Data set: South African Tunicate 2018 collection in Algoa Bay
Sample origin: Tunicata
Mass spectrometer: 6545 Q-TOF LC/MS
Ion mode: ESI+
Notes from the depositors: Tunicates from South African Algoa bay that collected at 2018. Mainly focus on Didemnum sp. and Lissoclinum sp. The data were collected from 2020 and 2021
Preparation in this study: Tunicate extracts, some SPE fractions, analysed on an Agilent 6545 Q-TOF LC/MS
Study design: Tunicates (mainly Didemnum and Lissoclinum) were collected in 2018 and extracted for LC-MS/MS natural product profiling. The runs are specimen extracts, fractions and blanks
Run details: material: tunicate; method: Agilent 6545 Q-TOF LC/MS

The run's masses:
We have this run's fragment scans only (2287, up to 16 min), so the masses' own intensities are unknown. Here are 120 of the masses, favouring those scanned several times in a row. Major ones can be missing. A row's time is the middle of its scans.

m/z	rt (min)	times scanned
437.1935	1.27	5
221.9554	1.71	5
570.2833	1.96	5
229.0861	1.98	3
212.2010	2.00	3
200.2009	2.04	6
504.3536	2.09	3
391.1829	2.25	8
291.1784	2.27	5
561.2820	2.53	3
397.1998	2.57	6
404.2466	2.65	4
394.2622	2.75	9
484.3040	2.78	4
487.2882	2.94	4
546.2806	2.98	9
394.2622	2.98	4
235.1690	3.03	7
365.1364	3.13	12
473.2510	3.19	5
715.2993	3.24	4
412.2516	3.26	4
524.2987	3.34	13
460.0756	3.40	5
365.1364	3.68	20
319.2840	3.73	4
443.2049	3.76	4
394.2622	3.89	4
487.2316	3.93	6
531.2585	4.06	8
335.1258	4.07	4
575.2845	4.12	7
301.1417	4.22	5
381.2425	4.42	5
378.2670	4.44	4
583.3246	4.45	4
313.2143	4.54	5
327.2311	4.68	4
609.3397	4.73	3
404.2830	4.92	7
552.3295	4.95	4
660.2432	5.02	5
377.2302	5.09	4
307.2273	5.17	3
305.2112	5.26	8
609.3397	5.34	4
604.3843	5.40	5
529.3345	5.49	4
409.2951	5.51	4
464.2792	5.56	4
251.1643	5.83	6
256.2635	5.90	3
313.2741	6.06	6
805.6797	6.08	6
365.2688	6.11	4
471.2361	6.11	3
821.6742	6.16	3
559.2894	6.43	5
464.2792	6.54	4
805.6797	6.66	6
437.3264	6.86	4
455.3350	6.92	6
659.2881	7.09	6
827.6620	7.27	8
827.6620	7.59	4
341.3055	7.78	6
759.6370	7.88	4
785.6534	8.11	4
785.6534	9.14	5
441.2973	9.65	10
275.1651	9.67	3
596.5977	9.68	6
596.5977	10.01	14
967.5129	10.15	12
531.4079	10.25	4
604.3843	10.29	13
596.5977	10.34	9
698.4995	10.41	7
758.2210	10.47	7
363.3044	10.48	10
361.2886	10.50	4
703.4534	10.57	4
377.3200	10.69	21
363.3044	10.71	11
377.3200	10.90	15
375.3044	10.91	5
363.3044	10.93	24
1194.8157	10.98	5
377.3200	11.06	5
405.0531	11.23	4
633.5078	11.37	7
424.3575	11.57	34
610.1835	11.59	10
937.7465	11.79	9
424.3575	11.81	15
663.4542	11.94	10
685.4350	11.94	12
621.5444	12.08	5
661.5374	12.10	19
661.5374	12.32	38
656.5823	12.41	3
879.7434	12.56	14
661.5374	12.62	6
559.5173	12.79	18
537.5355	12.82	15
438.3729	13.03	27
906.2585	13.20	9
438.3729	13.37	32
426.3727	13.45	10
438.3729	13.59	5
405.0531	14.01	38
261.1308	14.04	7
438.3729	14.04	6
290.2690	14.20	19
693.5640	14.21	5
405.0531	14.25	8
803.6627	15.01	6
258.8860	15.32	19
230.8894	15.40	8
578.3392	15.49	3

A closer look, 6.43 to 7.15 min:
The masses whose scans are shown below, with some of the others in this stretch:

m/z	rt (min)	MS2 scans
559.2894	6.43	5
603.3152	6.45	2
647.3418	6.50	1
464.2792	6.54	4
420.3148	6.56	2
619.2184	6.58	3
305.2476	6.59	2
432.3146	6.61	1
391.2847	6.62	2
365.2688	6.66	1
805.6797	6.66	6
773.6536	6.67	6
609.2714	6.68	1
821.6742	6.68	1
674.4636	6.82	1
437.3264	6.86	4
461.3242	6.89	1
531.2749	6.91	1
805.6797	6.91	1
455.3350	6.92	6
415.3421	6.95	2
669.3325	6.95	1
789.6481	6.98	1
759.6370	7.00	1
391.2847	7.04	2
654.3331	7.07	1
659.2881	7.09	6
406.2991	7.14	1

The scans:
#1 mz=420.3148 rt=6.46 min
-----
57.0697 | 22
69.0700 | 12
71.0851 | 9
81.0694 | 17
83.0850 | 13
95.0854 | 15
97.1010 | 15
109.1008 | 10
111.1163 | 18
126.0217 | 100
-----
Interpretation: Likely formula C22H45NO4S ([M+H]+, ion C22H46NO4S+).
Fragment ions: 126.0217 = C2H8NO3S+; 111.1163 = C8H15+; 109.1008 = C8H13+; 97.1010 = C7H13+; 95.0854 = C7H11+; 83.0850 = C6H11+; 81.0694 = C6H9+; 71.0851 = C5H11+; 69.0700 = C5H9+; 57.0697 = C4H9+

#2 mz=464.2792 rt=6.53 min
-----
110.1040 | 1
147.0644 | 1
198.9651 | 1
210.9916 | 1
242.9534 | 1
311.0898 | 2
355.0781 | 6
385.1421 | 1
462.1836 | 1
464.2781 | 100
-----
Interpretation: Appears at about the same time as scan 1, and together they fit one molecule, C22H45NO4S, as [M+H]+ there and [M+2Na-H]+ here. Going by this scan only: Not annotated.

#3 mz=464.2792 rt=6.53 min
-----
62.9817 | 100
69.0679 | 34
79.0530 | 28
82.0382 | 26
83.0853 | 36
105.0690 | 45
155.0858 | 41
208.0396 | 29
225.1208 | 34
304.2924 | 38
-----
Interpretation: Comes out with scan 1, and together they fit one molecule, C22H45NO4S, as [M+H]+ there and [M+2Na-H]+ here. From this scan alone: Fragments with one fitting formula: 155.0858 C12H11+, 105.0690 C8H9+, 83.0853 C6H11+.

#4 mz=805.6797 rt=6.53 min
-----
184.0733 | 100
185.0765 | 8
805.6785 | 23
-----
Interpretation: Best ion formula, uncertain: C45H94N2O7P+.
Fragment ions: 805.6785 = precursor; 184.0733 = C5H15NO4P+

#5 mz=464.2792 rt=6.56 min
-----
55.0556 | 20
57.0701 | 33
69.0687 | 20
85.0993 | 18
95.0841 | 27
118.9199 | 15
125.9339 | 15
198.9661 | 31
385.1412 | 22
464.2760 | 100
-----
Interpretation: Appears at about the same time as scan 1, and the two masses fit one molecule, C22H45NO4S, as [M+H]+ there and [M+2Na-H]+ here. Going by this scan only: Fragments with one fitting formula: 57.0701 C4H9+.

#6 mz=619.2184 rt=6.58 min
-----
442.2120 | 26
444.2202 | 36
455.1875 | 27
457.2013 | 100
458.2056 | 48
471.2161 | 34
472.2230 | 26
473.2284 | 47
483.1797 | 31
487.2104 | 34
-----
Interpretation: No confident match or formula.

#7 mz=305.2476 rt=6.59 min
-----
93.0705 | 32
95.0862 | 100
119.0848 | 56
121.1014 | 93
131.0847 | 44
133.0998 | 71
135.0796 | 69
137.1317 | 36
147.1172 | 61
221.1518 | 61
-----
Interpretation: Fragments with one fitting formula: 147.1172 C11H15+, 137.1317 C10H17+, 131.0847 C10H11+, 121.1014 C9H13+, 119.0848 C9H11+, 95.0862 C7H11+, 93.0705 C7H9+.

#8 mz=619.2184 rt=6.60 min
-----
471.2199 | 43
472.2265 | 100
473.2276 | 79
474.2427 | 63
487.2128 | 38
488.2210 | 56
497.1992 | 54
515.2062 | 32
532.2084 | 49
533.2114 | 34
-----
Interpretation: Unknown.

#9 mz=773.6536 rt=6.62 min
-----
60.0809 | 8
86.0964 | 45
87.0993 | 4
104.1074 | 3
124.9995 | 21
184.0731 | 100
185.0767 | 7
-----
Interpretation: Level 3: SM 39:1;O2 | C44H89N2O6P | [M+H]+.
Fragment ions: 184.0731 = C5H15NO4P+; 124.9995 = C2H6O4P+; 86.0964 = C5H12N+; 60.0809 = C3H10N+

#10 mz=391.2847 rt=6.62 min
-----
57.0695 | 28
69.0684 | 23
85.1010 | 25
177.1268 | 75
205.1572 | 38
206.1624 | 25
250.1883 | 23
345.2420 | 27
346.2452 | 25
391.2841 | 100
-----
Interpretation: Composition C24H39O4+; not identified further.

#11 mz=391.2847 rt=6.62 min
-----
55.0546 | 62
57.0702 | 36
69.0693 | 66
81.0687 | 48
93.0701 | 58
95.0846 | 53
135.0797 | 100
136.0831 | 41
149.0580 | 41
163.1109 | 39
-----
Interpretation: Fragments with one fitting formula: 95.0846 C7H11+, 93.0701 C7H9+, 69.0693 C5H9+, 57.0702 C4H9+, 55.0546 C4H7+.

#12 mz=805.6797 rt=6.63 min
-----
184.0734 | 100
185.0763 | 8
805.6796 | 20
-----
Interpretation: Best ion formula, uncertain: C45H94N2O7P+.
Fragment ions: 805.6796 = precursor; 184.0734 = C5H15NO4P+

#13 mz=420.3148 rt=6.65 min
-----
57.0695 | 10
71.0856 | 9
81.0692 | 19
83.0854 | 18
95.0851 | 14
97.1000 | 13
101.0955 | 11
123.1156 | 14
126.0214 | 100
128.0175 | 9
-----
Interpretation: Likely formula C22H45NO4S ([M+H]+, ion C22H46NO4S+).
Fragment ions: 126.0214 = C2H8NO3S+; 101.0955 = C6H13O+; 95.0851 = C7H11+; 83.0854 = C6H11+; 81.0692 = C6H9+; 71.0856 = C5H11+; 57.0695 = C4H9+

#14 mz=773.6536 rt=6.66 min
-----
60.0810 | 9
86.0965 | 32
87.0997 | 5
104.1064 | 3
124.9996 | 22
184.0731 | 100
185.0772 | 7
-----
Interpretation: [M+H]+ of SM 39:1;O2, C44H89N2O6P (rule-based lipid annotation).
Fragment ions: 184.0731 = C5H15NO4P+; 124.9996 = C2H6O4P+; 86.0965 = C5H12N+; 60.0810 = C3H10N+

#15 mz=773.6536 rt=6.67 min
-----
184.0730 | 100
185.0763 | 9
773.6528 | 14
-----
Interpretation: Fragments are those of a sphingomyelin. Mass fits SM 39:1;O2, C44H89N2O6P, as [M+H]+.
Fragment ions: 773.6528 = precursor; 184.0730 = C5H15NO4P+

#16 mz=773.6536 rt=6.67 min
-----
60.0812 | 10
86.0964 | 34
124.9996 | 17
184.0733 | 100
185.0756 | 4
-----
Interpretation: [M+H]+ of SM 39:1;O2, C44H89N2O6P (rule-based lipid annotation).
Fragment ions: 184.0733 = C5H15NO4P+; 124.9996 = C2H6O4P+; 86.0964 = C5H12N+; 60.0812 = C3H10N+

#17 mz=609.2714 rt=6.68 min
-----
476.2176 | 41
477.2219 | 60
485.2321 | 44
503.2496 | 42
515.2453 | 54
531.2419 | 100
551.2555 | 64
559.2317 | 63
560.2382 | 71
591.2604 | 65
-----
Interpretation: Best ion formula, uncertain: C35H37N4O6+. Likely class: Tetrapyrroles and derivatives.
Fragment ions: 591.2604 = C35H35N4O5+; 559.2317 = C34H31N4O4+; 551.2555 = C34H35N2O5+; 477.2219 = C34H27N3+•; 476.2176 = C27H30N3O5+

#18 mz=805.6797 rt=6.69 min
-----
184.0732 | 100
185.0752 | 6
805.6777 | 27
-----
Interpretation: Best ion formula, uncertain: C45H94N2O7P+.
Fragment ions: 805.6777 = precursor; 184.0732 = C5H15NO4P+

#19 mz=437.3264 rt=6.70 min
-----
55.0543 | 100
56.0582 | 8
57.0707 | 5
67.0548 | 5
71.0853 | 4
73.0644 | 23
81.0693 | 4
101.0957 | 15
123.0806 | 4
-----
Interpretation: Best ion formula, uncertain: C26H45O5+.
Fragment ions: 101.0957 = C6H13O+; 81.0693 = C6H9+; 73.0644 = C4H9O+; 67.0548 = C5H7+; 57.0707 = C4H9+; 55.0543 = C4H7+

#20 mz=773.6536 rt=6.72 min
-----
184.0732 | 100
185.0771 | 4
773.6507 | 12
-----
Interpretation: Lipid SM 39:1;O2 (C44H89N2O6P, [M+H]+); chains and positions are not fixed.
Fragment ions: 773.6507 = precursor; 184.0732 = C5H15NO4P+

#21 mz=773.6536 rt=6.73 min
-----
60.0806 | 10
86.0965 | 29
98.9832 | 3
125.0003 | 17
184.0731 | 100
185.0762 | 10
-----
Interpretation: SM 39:1;O2, C44H89N2O6P, [M+H]+; sphingomyelin by its class-specific fragments.
Fragment ions: 184.0731 = C5H15NO4P+; 125.0003 = C2H6O4P+; 86.0965 = C5H12N+; 60.0806 = C3H10N+

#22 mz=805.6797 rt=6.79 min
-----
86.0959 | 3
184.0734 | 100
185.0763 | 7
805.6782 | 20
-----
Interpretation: Best ion formula, uncertain: C45H94N2O7P+.
Fragment ions: 805.6782 = precursor; 184.0734 = C5H15NO4P+

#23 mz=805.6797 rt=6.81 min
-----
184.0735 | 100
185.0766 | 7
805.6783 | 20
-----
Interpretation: Best ion formula, uncertain: C45H94N2O7P+.
Fragment ions: 805.6783 = precursor; 184.0735 = C5H15NO4P+

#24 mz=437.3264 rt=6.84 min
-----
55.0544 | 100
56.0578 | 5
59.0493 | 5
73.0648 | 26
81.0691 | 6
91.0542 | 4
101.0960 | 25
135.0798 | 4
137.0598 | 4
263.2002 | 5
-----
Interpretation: Best ion formula, uncertain: C26H45O5+.
Fragment ions: 263.2002 = C17H27O2+; 137.0598 = C8H9O2+; 135.0798 = C9H11O+; 101.0960 = C6H13O+; 81.0691 = C6H9+; 73.0648 = C4H9O+; 59.0493 = C3H7O+; 55.0544 = C4H7+

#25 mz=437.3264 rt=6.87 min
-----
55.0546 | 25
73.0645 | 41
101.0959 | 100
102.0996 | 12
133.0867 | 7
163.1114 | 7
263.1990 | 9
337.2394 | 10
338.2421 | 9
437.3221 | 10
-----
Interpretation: Best ion formula, uncertain: C26H45O5+.
Fragment ions: 437.3221 = precursor; 263.1990 = C17H27O2+; 163.1114 = C11H15O+; 101.0959 = C6H13O+; 73.0645 = C4H9O+; 55.0546 = C4H7+

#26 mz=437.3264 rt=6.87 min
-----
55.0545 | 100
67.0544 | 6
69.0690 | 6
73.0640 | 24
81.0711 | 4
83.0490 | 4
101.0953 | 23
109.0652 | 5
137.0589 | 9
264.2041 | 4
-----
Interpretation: Best ion formula, uncertain: C26H45O5+.
Fragment ions: 137.0589 = C8H9O2+; 109.0652 = C7H9O+; 101.0953 = C6H13O+; 83.0490 = C5H7O+; 73.0640 = C4H9O+; 69.0690 = C5H9+; 67.0544 = C5H7+; 55.0545 = C4H7+

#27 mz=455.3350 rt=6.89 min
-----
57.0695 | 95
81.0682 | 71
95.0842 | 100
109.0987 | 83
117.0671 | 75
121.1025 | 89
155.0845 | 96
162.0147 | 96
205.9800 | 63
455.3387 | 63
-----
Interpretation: Fragments with one fitting formula: 155.0845 C12H11+, 57.0695 C4H9+.

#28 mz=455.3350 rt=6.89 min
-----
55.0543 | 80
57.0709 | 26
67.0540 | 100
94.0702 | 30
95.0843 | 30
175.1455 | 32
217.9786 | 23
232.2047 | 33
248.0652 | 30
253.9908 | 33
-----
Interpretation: Best ion formula, uncertain: C24H48NaO6+. A better scan would help confirm this.

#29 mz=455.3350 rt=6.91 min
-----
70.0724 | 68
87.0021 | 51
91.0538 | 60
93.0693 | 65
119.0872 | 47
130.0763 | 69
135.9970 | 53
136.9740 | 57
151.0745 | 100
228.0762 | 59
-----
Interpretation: Best ion formula, uncertain: C24H48NaO6+. A better scan would help confirm this.

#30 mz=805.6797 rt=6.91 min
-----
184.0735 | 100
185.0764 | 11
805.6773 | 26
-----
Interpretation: Best ion formula, uncertain: C45H94N2O7P+.
Fragment ions: 805.6773 = precursor; 184.0735 = C5H15NO4P+

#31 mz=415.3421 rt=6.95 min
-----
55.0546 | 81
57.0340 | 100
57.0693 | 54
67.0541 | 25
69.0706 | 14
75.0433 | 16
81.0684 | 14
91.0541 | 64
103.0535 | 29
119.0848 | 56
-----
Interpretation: Likely formula C24H46O5 ([M+H]+, ion C24H47O5+). A better scan would help confirm this.
Fragment ions: 119.0848 = C9H11+; 103.0535 = C8H7+; 91.0541 = C7H7+; 75.0433 = C3H7O2+; 69.0706 = C5H9+; 67.0541 = C5H7+; 57.0693 = C4H9+; 57.0340 = C3H5O+; 55.0546 = C4H7+

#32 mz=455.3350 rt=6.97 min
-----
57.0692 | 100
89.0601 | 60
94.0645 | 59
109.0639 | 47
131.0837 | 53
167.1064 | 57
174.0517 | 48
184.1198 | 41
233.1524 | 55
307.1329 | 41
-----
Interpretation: Best ion formula, uncertain: C24H48NaO6+. A better scan would help confirm this.
Structure candidates for C24H48O6 [M+Na]+, most likely first: 3-(2,3-Dihydroxypropoxy)-2-hydroxypropyl stearate, CCCCCCCCCCCCCCCCCC(=O)OCC(O)COCC(O)CO, p=0.11; 2-(hydroxymethyl)-6-(16-methylheptadecoxy)oxane-3,4,5-triol, CC(C)CCCCCCCCCCCCCCCOC1OC(CO)C(O)C(O)C1O, p=0.04; other, p=0.85
Fragment ions: 167.1064 = C10H15O2+; 109.0639 = C7H9O+; 57.0692 = C4H9+

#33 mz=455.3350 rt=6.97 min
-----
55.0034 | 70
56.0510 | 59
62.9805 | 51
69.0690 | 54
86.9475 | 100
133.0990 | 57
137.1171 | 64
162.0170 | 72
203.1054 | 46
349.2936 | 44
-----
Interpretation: Best ion formula, uncertain: C24H48NaO6+. A better scan would help confirm this. Some main peaks are unassigned, so the spectrum may be mixed.

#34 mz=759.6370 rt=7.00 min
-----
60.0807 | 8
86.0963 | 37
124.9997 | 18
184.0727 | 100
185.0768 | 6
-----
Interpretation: Fragments are those of a sphingomyelin. Mass fits SM 38:1;O2, C43H87N2O6P, as [M+H]+.
Fragment ions: 184.0727 = C5H15NO4P+; 124.9997 = C2H6O4P+; 86.0963 = C5H12N+; 60.0807 = C3H10N+

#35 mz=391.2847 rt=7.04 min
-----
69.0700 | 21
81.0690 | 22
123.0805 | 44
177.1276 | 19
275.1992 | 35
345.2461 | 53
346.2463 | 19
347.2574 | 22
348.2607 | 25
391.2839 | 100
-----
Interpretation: Composition C24H39O4+; not identified further.
Fragment ions: 391.2839 = precursor; 347.2574 = C22H35O3+; 275.1992 = C18H27O2+; 177.1276 = C12H17O+; 123.0805 = C8H11O+; 81.0690 = C6H9+; 69.0700 = C5H9+

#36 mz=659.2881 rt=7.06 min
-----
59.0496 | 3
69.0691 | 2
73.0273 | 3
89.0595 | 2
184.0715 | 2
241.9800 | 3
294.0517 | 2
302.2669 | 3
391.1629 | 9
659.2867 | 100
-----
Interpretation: Best ion formula, uncertain: C33H50NaO8P2+. This ion alone may not settle the call.
Fragment ions: 659.2867 = precursor; 294.0517 = C17H10O5+•; 69.0691 = C5H9+; 59.0496 = C3H7O+

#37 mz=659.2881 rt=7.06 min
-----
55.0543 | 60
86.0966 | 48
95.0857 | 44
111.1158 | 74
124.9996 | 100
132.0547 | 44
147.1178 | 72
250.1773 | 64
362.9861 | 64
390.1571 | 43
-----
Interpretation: Fragments with one fitting formula: 132.0547 C7H6N3+, 95.0857 C7H11+, 86.0966 C5H12N+, 55.0543 C4H7+.

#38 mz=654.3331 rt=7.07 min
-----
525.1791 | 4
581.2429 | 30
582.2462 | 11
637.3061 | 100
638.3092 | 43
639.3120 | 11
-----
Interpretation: [M+NH4]+ of C33H50O8P2; best candidate, uncertain: CC(C)(C)c1ccc(OP2(=O)OCC3(CO2)COP(=O)(Oc2ccc(C(C)(C)C)cc2C(C)(C)C)OC3)c(C(C)(C)C)c1. A better scan would help confirm this.
Structure candidates for C33H50O8P2 [M+NH4]+, most likely first: CC(C)(C)c1ccc(OP2(=O)OCC3(CO2)COP(=O)(Oc2ccc(C(C)(C)C)cc2C(C)(C)C)OC3)c(C(C)(C)C)c1, p=0.65; other, p=0.35
Fragment ions: 637.3061 = C33H51O8P2+; 581.2429 = C29H43O8P2+; 525.1791 = C25H35O8P2+

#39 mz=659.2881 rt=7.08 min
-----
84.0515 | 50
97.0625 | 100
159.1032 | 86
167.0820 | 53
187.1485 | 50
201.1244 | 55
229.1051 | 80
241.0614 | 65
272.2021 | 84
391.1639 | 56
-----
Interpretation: Appears at about the same time as scan 38, and the two masses fit one molecule, C33H50O8P2, as [M+NH4]+ there and [M+Na]+ here. Going by this scan only: Unassigned.

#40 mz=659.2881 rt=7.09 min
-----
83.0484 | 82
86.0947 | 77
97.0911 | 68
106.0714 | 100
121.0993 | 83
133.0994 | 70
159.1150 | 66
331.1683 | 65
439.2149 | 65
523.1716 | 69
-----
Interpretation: Elutes with scan 38, and the two masses fit one molecule, C33H50O8P2, as [M+NH4]+ there and [M+Na]+ here. From this scan alone: Unknown.

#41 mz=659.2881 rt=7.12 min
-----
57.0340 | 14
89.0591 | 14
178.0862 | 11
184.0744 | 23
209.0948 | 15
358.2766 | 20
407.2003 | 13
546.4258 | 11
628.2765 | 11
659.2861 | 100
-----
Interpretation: Appears at about the same time as scan 38, and together they fit one molecule, C33H50O8P2, as [M+NH4]+ there and [M+Na]+ here. Going by this scan only: Fragments with one fitting formula: 89.0591 C4H9O2+, 57.0340 C3H5O+.

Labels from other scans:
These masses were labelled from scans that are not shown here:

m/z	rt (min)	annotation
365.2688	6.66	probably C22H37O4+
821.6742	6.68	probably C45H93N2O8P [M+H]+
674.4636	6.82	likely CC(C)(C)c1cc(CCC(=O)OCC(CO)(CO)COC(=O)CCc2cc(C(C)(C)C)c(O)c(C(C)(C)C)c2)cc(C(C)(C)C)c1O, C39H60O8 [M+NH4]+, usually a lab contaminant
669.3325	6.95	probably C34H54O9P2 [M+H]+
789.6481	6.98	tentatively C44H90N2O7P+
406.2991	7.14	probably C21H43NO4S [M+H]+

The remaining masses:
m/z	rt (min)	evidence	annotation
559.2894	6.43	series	likely a PEG-type polymer or detergent, in a series 44.026 Da apart in neutral mass
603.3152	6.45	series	likely a PEG-type polymer or detergent, in a series 44.026 Da apart in neutral mass
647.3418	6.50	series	likely a PEG-type polymer or detergent, in a series 44.026 Da apart in neutral mass
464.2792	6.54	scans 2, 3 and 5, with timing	probably [M+2Na-H]+ of the molecule that gives 420.3148 (C22H45NO4S)
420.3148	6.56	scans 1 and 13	probably C22H45NO4S [M+H]+
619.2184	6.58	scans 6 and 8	unassigned
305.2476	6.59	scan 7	unassigned
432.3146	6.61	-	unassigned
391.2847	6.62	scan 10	probably C24H39O4+
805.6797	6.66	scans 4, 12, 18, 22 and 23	tentatively C45H94N2O7P+
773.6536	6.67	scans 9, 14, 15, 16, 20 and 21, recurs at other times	SM 39:1;O2, C44H89N2O6P [M+H]+ (perhaps background, or a peak's tail)
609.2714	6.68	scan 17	tentatively C35H37N4O6+
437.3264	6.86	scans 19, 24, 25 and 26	tentatively C26H45O5+
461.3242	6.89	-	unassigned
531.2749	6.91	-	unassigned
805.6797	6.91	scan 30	tentatively C45H94N2O7P+
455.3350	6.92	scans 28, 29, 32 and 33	tentatively C24H48NaO6+
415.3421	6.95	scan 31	probably C24H46O5 [M+H]+
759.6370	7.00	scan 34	SM 38:1;O2, C43H87N2O6P [M+H]+
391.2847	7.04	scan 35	C24H39O4+
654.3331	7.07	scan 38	tentatively CC(C)(C)c1ccc(OP2(=O)OCC3(CO2)COP(=O)(Oc2ccc(C(C)(C)C)cc2C(C)(C)C)OC3)c(C(C)(C)C)c1, C33H50O8P2 [M+NH4]+, usually a lab contaminant
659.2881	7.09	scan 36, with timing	probably [M+Na]+ of the molecule that gives 654.3331 (C33H50O8P2), usually a lab contaminant

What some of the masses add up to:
- At 6.56 min, 2 masses probably come from one molecule, C22H45NO4S: 420.3148 [M+H]+ and 464.2792 [M+2Na-H]+.
- At 7.07 min, 2 masses probably come from one molecule, tentatively CC(C)(C)c1ccc(OP2(=O)OCC3(CO2)COP(=O)(Oc2ccc(C(C)(C)C)cc2C(C)(C)C)OC3)c(C(C)(C)C)c1 (C33H50O8P2), usually a lab contaminant: 654.3331 [M+NH4]+ and 659.2881 [M+Na]+.